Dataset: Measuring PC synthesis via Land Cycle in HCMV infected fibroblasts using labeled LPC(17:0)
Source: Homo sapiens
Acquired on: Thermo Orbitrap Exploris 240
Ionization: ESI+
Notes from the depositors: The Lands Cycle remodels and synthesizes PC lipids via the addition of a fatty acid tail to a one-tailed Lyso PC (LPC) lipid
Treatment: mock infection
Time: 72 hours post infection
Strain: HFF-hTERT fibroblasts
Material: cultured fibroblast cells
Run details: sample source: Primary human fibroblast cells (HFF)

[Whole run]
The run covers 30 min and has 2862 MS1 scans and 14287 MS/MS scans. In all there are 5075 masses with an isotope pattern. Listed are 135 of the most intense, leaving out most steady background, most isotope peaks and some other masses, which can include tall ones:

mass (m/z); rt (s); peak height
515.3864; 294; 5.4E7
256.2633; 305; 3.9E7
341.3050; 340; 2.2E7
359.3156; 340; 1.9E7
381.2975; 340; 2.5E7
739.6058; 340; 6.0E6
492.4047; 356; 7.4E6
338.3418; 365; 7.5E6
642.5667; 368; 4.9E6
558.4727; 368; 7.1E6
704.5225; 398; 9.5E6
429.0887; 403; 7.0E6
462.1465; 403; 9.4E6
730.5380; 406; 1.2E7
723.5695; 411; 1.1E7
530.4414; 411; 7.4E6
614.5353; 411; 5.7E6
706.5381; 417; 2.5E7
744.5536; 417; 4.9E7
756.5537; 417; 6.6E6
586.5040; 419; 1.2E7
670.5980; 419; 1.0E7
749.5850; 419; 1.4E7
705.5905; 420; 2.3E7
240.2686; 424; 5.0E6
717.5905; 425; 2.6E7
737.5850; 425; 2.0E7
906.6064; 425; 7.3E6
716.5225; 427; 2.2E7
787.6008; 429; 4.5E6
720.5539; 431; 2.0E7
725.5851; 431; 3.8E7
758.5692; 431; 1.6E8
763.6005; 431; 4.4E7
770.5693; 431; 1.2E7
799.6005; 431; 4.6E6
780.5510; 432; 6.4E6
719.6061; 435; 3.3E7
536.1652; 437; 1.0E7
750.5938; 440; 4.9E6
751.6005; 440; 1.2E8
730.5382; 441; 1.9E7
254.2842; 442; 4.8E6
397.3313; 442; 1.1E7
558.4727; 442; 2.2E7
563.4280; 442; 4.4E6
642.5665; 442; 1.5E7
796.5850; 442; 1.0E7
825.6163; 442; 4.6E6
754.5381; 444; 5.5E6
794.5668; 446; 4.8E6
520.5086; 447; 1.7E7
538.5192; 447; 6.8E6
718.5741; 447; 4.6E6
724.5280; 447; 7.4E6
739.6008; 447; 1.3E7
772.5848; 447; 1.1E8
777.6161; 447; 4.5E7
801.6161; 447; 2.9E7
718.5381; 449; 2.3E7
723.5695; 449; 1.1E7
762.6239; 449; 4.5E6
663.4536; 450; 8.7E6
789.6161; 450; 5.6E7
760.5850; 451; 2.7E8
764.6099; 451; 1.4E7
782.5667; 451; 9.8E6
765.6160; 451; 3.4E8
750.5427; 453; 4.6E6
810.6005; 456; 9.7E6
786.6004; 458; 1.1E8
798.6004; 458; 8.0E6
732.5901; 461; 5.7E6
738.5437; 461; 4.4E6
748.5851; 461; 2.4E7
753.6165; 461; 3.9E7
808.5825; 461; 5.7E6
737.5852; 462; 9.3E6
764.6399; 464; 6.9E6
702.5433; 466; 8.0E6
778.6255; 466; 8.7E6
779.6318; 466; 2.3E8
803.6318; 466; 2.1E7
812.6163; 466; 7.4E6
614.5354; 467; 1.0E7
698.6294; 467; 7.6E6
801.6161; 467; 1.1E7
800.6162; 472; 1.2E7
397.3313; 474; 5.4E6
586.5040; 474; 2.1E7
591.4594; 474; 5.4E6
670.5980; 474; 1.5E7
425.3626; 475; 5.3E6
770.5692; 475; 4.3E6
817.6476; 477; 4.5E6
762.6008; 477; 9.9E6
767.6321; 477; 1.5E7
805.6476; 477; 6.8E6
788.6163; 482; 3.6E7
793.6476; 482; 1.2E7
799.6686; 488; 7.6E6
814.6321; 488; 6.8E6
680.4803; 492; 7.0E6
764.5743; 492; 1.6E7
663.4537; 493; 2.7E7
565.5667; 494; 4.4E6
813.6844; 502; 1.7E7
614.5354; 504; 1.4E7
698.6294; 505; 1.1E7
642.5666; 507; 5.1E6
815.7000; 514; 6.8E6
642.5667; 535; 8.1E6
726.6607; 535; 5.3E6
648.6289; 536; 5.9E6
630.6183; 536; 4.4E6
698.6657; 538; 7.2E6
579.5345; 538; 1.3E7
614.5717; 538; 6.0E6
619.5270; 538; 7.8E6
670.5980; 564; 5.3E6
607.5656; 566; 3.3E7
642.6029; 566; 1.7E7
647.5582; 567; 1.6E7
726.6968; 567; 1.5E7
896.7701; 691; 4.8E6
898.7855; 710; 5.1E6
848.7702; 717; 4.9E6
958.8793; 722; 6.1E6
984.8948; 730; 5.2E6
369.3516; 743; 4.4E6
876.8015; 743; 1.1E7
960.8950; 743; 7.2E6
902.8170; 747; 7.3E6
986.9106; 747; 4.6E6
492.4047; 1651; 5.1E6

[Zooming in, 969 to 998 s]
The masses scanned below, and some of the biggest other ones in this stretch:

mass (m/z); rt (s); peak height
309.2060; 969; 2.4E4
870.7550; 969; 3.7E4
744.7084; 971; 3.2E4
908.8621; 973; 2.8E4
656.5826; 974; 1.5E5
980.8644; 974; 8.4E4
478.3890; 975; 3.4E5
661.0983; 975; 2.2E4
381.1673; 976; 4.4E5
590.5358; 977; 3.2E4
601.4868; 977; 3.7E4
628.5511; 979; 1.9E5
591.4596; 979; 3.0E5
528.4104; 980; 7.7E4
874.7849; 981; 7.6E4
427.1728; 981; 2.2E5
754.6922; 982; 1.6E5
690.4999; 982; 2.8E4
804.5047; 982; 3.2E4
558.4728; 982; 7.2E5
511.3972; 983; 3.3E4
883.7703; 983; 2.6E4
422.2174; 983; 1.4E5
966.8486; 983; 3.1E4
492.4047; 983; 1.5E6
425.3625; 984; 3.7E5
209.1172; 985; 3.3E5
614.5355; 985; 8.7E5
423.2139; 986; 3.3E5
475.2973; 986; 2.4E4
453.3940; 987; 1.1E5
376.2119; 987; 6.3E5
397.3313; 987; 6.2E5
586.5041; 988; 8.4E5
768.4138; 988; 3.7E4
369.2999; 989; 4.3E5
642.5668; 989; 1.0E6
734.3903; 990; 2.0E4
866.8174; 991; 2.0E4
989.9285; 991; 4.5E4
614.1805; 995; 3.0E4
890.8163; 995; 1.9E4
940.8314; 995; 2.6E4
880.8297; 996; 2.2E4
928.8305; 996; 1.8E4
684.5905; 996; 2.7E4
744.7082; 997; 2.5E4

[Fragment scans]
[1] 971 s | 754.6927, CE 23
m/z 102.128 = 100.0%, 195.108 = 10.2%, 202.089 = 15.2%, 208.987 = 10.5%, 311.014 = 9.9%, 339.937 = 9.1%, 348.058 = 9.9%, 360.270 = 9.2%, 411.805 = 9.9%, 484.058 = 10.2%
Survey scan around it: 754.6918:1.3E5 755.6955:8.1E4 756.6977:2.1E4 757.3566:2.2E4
Ion formula probably C46H92NO6+. A better scan would help confirm this.

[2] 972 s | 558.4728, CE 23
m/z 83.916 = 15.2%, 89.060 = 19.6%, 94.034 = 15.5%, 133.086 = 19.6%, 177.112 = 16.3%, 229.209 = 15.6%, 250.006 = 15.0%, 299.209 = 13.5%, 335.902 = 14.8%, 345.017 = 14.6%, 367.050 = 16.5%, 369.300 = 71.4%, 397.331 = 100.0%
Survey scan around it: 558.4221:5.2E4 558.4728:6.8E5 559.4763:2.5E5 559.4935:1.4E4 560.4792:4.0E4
Ion formula probably C32H64NO6+.
Peak formulas, by exact mass:
397.331 C24H45O4+
369.300 C22H41O4+

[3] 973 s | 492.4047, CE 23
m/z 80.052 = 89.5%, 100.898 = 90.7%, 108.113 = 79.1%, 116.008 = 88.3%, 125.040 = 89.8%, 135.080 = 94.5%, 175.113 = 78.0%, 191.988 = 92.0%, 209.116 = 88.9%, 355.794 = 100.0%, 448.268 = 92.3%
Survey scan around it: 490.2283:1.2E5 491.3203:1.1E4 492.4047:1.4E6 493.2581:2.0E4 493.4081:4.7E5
Ion formula probably C30H54NO4+. A better scan would help confirm this. Much of the strong signal is not assigned to this ion.

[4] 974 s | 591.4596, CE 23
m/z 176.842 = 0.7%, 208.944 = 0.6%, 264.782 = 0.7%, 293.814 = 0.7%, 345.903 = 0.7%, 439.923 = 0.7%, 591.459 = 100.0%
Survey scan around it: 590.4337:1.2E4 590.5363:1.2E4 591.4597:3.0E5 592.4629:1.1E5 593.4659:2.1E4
Ion formula probably C34H64NaO6+. A better scan would help confirm this.

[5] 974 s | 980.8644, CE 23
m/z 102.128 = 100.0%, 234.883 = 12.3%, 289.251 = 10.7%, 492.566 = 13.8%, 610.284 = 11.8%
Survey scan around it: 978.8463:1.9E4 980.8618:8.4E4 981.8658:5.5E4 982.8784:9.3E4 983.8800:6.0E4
Ion formula probably C63H114NO6+. Class: Glycerolipids.

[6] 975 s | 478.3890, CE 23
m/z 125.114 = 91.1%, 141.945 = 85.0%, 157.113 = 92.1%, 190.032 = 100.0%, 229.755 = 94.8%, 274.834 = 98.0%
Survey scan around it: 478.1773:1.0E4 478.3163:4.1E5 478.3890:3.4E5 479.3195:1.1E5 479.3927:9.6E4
Ion formula probably C29H52NO4+. A better scan would help confirm this. Much of the strong signal is not assigned to this ion. The spectrum may be mixed.

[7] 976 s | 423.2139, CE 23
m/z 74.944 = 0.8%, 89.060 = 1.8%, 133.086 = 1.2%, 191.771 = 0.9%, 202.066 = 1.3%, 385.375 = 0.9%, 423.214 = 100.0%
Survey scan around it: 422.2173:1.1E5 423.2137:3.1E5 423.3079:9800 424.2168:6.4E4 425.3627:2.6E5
Ion formula probably C24H32NaO5+. Another ion of the same compound would help confirm this.

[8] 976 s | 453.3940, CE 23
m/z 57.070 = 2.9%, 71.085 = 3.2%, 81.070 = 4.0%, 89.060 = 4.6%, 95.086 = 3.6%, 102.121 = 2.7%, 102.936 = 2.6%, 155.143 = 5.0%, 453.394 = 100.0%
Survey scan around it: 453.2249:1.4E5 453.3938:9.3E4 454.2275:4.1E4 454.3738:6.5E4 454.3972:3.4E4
Ion formula probably C28H53O4+. The spectrum may be mixed.
Peak formulas, by exact mass:
453.394 C28H53O4+ (precursor)
155.143 C10H19O+
95.086 C7H11+
81.070 C6H9+
71.085 C5H11+
57.070 C4H9+
Possible structures for C28H52O4 [M+H]+ (probability):
CC(C)CCCCCCC(=O)OCC1CCC(COC(=O)CCCCCCC(C)C)CC1, p=0.11
not listed, p=0.89

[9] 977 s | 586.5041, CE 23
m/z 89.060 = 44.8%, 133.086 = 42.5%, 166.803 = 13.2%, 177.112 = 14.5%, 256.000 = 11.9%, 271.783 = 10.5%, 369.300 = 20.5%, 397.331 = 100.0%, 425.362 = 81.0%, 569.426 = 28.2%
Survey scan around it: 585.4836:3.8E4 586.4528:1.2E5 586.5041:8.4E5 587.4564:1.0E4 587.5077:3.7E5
Ion formula probably C34H68NO6+.
Peak formulas, by exact mass:
425.362 C26H49O4+
397.331 C24H45O4+
369.300 C22H41O4+

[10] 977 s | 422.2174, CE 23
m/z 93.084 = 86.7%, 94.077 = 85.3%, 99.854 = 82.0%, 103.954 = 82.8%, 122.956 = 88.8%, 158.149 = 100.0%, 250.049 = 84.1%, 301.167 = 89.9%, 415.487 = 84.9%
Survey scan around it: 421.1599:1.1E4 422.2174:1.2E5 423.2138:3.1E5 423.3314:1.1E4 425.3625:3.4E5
Ion formula C22H32NO7+; adduct and structure open. A better scan would help confirm this. Much of the strong signal is not assigned to this ion.

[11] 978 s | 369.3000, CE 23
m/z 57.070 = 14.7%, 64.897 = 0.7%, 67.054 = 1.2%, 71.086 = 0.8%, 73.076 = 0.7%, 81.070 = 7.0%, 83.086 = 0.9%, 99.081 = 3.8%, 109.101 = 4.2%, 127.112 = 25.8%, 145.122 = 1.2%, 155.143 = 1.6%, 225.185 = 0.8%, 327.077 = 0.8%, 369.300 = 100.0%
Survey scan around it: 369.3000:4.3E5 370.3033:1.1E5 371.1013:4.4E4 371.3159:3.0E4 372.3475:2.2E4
Ion formula C22H41O4+; adduct and structure open. Class: Fatty Acyls.
Peak formulas, by exact mass:
369.300 C22H41O4+ (precursor)
155.143 C10H19O+
145.122 C8H17O2+
127.112 C8H15O+
109.101 C8H13+
99.081 C6H11O+
81.070 C6H9+
67.054 C5H7+
57.070 C4H9+

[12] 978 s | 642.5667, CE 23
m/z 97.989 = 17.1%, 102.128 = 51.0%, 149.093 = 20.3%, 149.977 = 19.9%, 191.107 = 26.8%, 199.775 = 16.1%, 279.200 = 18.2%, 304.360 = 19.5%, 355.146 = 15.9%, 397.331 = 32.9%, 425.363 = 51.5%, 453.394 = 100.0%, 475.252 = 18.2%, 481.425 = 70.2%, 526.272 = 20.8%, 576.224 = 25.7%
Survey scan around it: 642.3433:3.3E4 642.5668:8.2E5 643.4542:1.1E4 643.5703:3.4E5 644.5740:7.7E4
Ion formula C38H76NO6+; adduct and structure open. Class: Glycerolipids. A better scan would help confirm this.
Peak formulas, by exact mass:
481.425 C30H57O4+
453.394 C28H53O4+
425.363 C26H49O4+
397.331 C24H45O4+
191.107 C12H15O2+

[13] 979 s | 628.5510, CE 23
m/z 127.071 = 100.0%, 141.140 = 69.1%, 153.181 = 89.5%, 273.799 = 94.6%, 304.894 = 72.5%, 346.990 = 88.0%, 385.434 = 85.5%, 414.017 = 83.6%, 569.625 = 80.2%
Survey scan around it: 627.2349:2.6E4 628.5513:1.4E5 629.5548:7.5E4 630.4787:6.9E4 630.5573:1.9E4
Ion formula probably C37H74NO6+. A better scan would help confirm this. Much of the strong signal is not assigned to this ion.

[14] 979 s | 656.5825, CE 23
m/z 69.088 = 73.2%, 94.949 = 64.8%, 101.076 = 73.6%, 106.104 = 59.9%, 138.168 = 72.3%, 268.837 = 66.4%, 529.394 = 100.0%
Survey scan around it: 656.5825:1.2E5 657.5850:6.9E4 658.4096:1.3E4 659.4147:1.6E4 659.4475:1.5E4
Ion formula probably C39H78NO6+. A better scan would help confirm this. Much of the strong signal is not assigned to this ion.

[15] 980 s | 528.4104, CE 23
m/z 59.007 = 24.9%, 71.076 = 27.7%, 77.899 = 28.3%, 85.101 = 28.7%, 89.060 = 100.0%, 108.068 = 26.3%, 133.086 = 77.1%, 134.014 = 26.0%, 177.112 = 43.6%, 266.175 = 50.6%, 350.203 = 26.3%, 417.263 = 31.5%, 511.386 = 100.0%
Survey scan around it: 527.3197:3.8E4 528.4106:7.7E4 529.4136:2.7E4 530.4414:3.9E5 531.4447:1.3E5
Ion formula probably C26H58NO9+.
Peak formulas, by exact mass:
266.175 C15H24NO3+
177.112 C8H17O4+
133.086 C6H13O3+
89.060 C4H9O2+
85.101 C6H13+

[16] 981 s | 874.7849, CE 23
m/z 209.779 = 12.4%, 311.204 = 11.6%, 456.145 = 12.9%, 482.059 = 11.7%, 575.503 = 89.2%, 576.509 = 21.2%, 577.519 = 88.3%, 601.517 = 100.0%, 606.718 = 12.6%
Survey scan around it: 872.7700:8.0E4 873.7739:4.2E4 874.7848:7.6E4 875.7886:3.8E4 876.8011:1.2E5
Level 3: TG 52:3 | C55H100O6 | [M+NH4]+.
Peak formulas, by exact mass:
601.517 C39H69O4+
577.519 C37H69O4+
575.503 C37H67O4+

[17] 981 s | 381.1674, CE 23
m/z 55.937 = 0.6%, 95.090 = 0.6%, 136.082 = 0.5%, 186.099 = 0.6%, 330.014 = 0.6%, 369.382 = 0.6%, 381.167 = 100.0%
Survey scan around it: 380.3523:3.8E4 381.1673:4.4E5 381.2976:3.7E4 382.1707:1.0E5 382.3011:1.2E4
Ion formula probably C21H26NaO5+. Another ion of the same compound would help confirm this.

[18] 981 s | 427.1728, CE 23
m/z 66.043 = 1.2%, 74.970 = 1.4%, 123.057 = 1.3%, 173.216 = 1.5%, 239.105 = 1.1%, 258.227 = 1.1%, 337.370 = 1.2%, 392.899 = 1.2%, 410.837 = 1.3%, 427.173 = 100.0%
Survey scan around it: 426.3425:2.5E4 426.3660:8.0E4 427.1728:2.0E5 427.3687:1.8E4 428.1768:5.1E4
Ion formula probably C22H28NaO7+. A better scan would help confirm this.

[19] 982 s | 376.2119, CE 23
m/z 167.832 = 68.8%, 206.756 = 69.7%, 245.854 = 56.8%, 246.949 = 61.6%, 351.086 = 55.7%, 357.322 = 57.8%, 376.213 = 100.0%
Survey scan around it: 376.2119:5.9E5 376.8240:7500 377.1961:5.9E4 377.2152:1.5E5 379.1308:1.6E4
Ion formula probably C21H30NO5+. A better scan would help confirm this. Much of the strong signal is not assigned to this ion.

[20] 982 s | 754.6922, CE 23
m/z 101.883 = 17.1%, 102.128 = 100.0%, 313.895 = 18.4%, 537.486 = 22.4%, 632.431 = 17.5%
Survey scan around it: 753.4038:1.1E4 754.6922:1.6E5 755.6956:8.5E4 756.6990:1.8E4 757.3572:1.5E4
Ion formula C46H92NO6+; adduct and structure open. Class: Glycerolipids.
Peak formulas, by exact mass:
537.486 C34H65O4+

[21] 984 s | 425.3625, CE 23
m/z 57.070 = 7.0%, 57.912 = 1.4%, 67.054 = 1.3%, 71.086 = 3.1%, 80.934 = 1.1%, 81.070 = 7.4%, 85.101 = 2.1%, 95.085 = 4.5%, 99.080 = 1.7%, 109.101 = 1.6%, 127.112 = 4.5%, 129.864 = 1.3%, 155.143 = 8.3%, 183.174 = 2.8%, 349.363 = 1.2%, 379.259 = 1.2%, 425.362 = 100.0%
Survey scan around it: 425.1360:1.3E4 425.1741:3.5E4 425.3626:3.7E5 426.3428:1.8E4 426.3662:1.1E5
Ion formula C26H49O4+; adduct and structure open. Possibly formed in the source.
Peak formulas, by exact mass:
425.362 C26H49O4+ (precursor)
183.174 C12H23O+
155.143 C10H19O+
127.112 C8H15O+
109.101 C8H13+
99.080 C6H11O+
95.085 C7H11+
85.101 C6H13+
81.070 C6H9+
71.086 C5H11+
67.054 C5H7+
57.070 C4H9+

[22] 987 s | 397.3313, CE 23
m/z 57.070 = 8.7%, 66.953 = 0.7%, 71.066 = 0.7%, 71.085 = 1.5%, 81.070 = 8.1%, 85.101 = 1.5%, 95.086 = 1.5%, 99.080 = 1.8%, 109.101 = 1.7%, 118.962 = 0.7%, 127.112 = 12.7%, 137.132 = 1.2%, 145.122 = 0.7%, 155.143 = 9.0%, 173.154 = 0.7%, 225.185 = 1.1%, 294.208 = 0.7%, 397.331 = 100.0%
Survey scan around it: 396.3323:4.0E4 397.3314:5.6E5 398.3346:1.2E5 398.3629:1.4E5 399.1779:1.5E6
Ion formula C24H45O4+; adduct and structure open. Class: Fatty Acyls.
Peak formulas, by exact mass:
397.331 C24H45O4+ (precursor)
225.185 C14H25O2+
173.154 C10H21O2+
155.143 C10H19O+
145.122 C8H17O2+
137.132 C10H17+
127.112 C8H15O+
109.101 C8H13+
99.080 C6H11O+
95.086 C7H11+
85.101 C6H13+
81.070 C6H9+
71.085 C5H11+
57.070 C4H9+

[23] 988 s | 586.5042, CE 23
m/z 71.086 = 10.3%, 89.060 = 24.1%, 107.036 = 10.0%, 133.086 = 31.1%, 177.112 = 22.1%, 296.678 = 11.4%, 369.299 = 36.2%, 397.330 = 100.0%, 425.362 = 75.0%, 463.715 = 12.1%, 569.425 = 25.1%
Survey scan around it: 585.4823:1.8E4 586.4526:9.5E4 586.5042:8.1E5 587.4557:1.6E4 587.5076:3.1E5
Ion formula probably C34H68NO6+.
Peak formulas, by exact mass:
425.362 C26H49O4+
397.330 C24H45O4+
369.299 C22H41O4+
71.086 C5H11+

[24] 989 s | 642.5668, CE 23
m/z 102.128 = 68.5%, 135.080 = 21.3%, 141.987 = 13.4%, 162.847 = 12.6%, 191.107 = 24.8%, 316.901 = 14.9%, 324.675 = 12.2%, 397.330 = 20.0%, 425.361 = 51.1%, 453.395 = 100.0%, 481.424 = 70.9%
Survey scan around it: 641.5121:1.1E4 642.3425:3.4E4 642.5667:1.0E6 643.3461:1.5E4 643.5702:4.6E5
Ion formula C38H76NO6+; adduct and structure open. Class: Glycerolipids.
Peak formulas, by exact mass:
481.424 C30H57O4+
453.395 C28H53O4+
425.361 C26H49O4+
191.107 C12H15O2+
135.080 C9H11O+

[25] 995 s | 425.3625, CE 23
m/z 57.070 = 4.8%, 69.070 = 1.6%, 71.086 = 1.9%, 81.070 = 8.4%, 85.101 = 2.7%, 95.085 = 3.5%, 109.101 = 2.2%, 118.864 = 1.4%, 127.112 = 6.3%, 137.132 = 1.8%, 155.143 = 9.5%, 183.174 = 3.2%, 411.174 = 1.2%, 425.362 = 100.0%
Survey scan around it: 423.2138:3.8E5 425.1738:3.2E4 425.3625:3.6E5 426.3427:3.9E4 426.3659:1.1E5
Ion formula C26H49O4+; adduct and structure open. Possibly formed in the source.
Peak formulas, by exact mass:
425.362 C26H49O4+ (precursor)
183.174 C12H23O+
155.143 C10H19O+
137.132 C10H17+
127.112 C8H15O+
109.101 C8H13+
95.085 C7H11+
85.101 C6H13+
81.070 C6H9+
71.086 C5H11+
69.070 C5H9+
57.070 C4H9+

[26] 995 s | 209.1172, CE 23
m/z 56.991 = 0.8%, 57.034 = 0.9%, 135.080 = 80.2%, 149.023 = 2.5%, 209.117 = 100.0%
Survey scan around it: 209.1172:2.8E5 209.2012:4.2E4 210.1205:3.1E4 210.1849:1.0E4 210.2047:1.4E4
Ion formula C12H17O3+; adduct and structure open.
Peak formulas, by exact mass:
209.117 C12H17O3+ (precursor)
135.080 C9H11O+ loss of C3H6O2

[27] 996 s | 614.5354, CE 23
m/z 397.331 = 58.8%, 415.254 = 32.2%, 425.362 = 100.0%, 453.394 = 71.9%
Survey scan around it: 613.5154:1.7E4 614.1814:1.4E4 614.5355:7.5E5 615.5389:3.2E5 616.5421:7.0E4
C36H72NO6+; most likely C36H68O6 as [M+NH4]+. No structure assigned. Class: Glycerolipids.
Peak formulas, by exact mass:
453.394 C28H53O4+
425.362 C26H49O4+
397.331 C24H45O4+

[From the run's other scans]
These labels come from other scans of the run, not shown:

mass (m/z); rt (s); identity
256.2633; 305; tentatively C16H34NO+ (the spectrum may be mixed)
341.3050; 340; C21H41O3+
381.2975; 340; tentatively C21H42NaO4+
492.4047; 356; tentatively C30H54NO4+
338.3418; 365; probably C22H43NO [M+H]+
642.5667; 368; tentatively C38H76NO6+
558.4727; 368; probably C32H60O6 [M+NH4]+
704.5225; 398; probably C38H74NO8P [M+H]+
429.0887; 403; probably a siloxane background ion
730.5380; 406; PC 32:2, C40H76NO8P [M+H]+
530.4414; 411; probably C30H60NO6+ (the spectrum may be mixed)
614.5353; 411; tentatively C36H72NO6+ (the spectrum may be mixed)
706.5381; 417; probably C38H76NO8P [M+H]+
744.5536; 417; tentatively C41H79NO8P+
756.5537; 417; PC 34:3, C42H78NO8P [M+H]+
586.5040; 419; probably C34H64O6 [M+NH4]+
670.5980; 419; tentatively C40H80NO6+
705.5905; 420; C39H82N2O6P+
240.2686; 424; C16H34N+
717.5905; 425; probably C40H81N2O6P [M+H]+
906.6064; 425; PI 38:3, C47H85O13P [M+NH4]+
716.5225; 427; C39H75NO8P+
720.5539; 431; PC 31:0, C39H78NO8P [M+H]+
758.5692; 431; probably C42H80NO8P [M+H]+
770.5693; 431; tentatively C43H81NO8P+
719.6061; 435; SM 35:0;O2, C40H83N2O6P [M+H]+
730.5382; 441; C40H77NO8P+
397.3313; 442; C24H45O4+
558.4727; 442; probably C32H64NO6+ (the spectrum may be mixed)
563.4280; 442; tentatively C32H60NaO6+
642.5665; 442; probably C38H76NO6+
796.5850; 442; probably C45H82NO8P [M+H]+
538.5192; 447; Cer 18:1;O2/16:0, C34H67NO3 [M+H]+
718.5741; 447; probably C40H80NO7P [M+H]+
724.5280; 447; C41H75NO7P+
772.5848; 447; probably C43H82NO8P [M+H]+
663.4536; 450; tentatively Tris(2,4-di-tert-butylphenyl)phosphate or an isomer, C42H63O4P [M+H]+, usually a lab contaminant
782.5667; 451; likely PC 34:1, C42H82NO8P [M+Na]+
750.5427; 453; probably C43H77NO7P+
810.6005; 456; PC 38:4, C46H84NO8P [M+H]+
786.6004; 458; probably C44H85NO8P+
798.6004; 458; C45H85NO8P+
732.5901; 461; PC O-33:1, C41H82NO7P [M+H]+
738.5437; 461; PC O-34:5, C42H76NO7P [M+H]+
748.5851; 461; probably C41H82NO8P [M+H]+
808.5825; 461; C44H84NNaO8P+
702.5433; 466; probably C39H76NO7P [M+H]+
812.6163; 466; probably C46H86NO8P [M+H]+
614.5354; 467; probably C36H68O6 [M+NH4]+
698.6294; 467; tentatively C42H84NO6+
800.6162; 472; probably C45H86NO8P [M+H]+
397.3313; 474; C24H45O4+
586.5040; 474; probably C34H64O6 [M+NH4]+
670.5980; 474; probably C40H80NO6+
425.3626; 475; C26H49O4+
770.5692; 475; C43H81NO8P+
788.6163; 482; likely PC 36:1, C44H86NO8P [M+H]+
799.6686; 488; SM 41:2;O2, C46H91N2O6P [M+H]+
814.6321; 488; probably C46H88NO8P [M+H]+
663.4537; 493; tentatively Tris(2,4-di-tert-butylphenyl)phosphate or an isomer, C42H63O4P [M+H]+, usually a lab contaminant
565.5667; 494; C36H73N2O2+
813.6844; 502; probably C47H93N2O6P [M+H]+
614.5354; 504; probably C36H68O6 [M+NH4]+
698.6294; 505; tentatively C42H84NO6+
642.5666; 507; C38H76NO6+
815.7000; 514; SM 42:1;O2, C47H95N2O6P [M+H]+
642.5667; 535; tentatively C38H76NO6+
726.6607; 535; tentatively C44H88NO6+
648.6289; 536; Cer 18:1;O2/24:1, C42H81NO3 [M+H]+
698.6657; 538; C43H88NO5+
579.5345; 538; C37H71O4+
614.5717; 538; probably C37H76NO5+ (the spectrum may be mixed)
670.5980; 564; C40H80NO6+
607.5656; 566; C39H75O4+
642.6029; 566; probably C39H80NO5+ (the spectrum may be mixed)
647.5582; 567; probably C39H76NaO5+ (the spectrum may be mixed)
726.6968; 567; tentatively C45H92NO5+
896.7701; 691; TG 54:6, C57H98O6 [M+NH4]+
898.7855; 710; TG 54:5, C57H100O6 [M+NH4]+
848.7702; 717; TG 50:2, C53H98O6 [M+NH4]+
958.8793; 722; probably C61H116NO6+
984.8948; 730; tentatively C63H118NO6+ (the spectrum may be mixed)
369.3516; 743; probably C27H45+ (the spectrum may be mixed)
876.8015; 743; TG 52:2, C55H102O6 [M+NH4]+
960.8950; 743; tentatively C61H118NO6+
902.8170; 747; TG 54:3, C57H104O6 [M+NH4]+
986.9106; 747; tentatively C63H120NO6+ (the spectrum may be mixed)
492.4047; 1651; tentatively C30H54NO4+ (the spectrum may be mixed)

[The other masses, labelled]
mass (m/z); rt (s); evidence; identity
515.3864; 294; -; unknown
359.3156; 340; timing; probably [M+H]+ of the molecule that gives 381.2975 (tentatively C21H42O4)
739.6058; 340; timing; probably [2M+Na]+ of the molecule that gives 381.2975 (tentatively C21H42O4)
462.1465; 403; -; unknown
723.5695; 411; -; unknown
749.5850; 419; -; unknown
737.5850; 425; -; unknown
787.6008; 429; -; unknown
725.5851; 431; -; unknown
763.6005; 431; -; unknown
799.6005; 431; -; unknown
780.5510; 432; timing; probably [M+Na]+ of the molecule that gives 758.5692 (C42H80NO8P)
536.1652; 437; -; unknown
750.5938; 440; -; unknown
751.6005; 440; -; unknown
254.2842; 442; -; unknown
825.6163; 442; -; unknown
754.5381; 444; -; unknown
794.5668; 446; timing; probably [M+Na]+ of the molecule that gives 772.5848 (C43H82NO8P)
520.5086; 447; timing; probably [M+H-H2O]+ of the molecule that gives 538.5192 (Cer 18:1;O2/16:0)
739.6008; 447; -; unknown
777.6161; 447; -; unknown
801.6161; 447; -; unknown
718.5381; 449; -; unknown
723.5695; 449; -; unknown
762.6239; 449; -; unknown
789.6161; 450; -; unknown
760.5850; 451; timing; probably [M+H]+ of the molecule that gives 782.5667 (likely PC 34:1)
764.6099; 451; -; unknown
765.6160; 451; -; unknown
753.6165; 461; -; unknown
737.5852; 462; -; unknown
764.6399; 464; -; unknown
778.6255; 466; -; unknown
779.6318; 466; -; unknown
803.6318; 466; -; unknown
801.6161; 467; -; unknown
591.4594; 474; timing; probably [M+Na]+ of the molecule that gives 586.5040 (C34H64O6)
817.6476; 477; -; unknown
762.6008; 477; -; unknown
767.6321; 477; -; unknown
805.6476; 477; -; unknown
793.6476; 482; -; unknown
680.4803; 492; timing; probably [M+NH4]+ of the molecule that gives 663.4537 (tentatively Tris(2,4-di-tert-butylphenyl)phosphate or an isomer), usually a lab contaminant
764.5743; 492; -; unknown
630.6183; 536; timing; probably [M+H-H2O]+ of the molecule that gives 648.6289 (Cer 18:1;O2/24:1)
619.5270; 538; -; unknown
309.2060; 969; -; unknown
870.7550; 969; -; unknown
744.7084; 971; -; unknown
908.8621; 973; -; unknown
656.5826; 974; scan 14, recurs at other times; tentatively C39H78NO6+ (the spectrum may be mixed) (perhaps background, or a peak's tail)
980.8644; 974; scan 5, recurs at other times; tentatively C63H114NO6+ (perhaps background, or a peak's tail)
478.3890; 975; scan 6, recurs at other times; tentatively C29H52NO4+ (the spectrum may be mixed) (perhaps background, or a peak's tail)
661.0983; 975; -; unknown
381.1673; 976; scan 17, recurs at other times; tentatively C21H26NaO5+ (perhaps background, or a peak's tail)
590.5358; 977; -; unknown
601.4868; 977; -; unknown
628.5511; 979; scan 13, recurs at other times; tentatively C37H74NO6+ (the spectrum may be mixed) (perhaps background, or a peak's tail)
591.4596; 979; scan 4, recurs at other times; tentatively C34H64NaO6+ (perhaps background, or a peak's tail)
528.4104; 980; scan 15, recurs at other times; tentatively C26H58NO9+ (perhaps background, or a peak's tail)
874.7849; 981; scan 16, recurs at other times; TG 52:3, C55H100O6 [M+NH4]+ (perhaps background, or a peak's tail)
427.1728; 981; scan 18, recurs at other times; tentatively C22H28NaO7+ (perhaps background, or a peak's tail)
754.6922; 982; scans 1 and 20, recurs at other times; tentatively C46H92NO6+ (perhaps background, or a peak's tail)
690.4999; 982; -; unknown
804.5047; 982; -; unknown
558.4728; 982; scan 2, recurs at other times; tentatively C32H64NO6+ (perhaps background, or a peak's tail)
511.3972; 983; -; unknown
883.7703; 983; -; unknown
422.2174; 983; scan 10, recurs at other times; probably C22H32NO7+ (the spectrum may be mixed) (perhaps background, or a peak's tail)
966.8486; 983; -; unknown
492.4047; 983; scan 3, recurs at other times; tentatively C30H54NO4+ (the spectrum may be mixed) (perhaps background, or a peak's tail)
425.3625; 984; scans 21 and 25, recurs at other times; C26H49O4+ (perhaps background, or a peak's tail)
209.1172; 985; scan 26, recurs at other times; C12H17O3+ (perhaps background, or a peak's tail)
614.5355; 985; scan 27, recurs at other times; probably C36H68O6 [M+NH4]+ (perhaps background, or a peak's tail)
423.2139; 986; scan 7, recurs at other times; tentatively C24H32NaO5+ (perhaps background, or a peak's tail)
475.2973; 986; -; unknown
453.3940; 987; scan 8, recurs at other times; tentatively C28H53O4+ (the spectrum may be mixed) (perhaps background, or a peak's tail)
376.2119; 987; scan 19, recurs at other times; tentatively C21H30NO5+ (the spectrum may be mixed) (perhaps background, or a peak's tail)
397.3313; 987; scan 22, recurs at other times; C24H45O4+ (perhaps background, or a peak's tail)
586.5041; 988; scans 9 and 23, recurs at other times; tentatively C34H68NO6+ (perhaps background, or a peak's tail)
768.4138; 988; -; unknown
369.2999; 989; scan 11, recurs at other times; C22H41O4+ (perhaps background, or a peak's tail)
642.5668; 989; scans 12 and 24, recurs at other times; probably C38H76NO6+ (perhaps background, or a peak's tail)
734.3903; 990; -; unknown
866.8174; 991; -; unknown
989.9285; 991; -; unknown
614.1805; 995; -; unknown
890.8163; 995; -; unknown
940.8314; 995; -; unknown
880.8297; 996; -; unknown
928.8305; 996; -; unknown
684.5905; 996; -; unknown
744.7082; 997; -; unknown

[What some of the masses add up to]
- At 340 s, 3 masses probably come from one molecule, C21H42O4: 381.2975 [M+Na]+, 359.3156 [M+H]+ and 739.6058 [2M+Na]+.
- At 431 s, 2 masses probably come from one molecule, C42H80NO8P: 758.5692 [M+H]+ and 780.5510 [M+Na]+.
- At 447 s, 2 masses probably come from one molecule, Cer 18:1;O2/16:0 (C34H67NO3): 538.5192 [M+H]+ and 520.5086 [M+H-H2O]+.
- At 447 s, 2 masses probably come from one molecule, C43H82NO8P: 772.5848 [M+H]+ and 794.5668 [M+Na]+.
- At 451 s, 2 masses probably come from one molecule, likely PC 34:1 (C42H82NO8P): 782.5667 [M+Na]+ and 760.5850 [M+H]+.
- At 474 s, 2 masses probably come from one molecule, C34H64O6: 586.5040 [M+NH4]+ and 591.4594 [M+Na]+.
- At 493 s, 2 masses probably come from one molecule, tentatively Tris(2,4-di-tert-butylphenyl)phosphate or an isomer (C42H63O4P), usually a lab contaminant: 663.4537 [M+H]+ and 680.4803 [M+NH4]+.
- At 536 s, 2 masses probably come from one molecule, Cer 18:1;O2/24:1 (C42H81NO3): 648.6289 [M+H]+ and 630.6183 [M+H-H2O]+.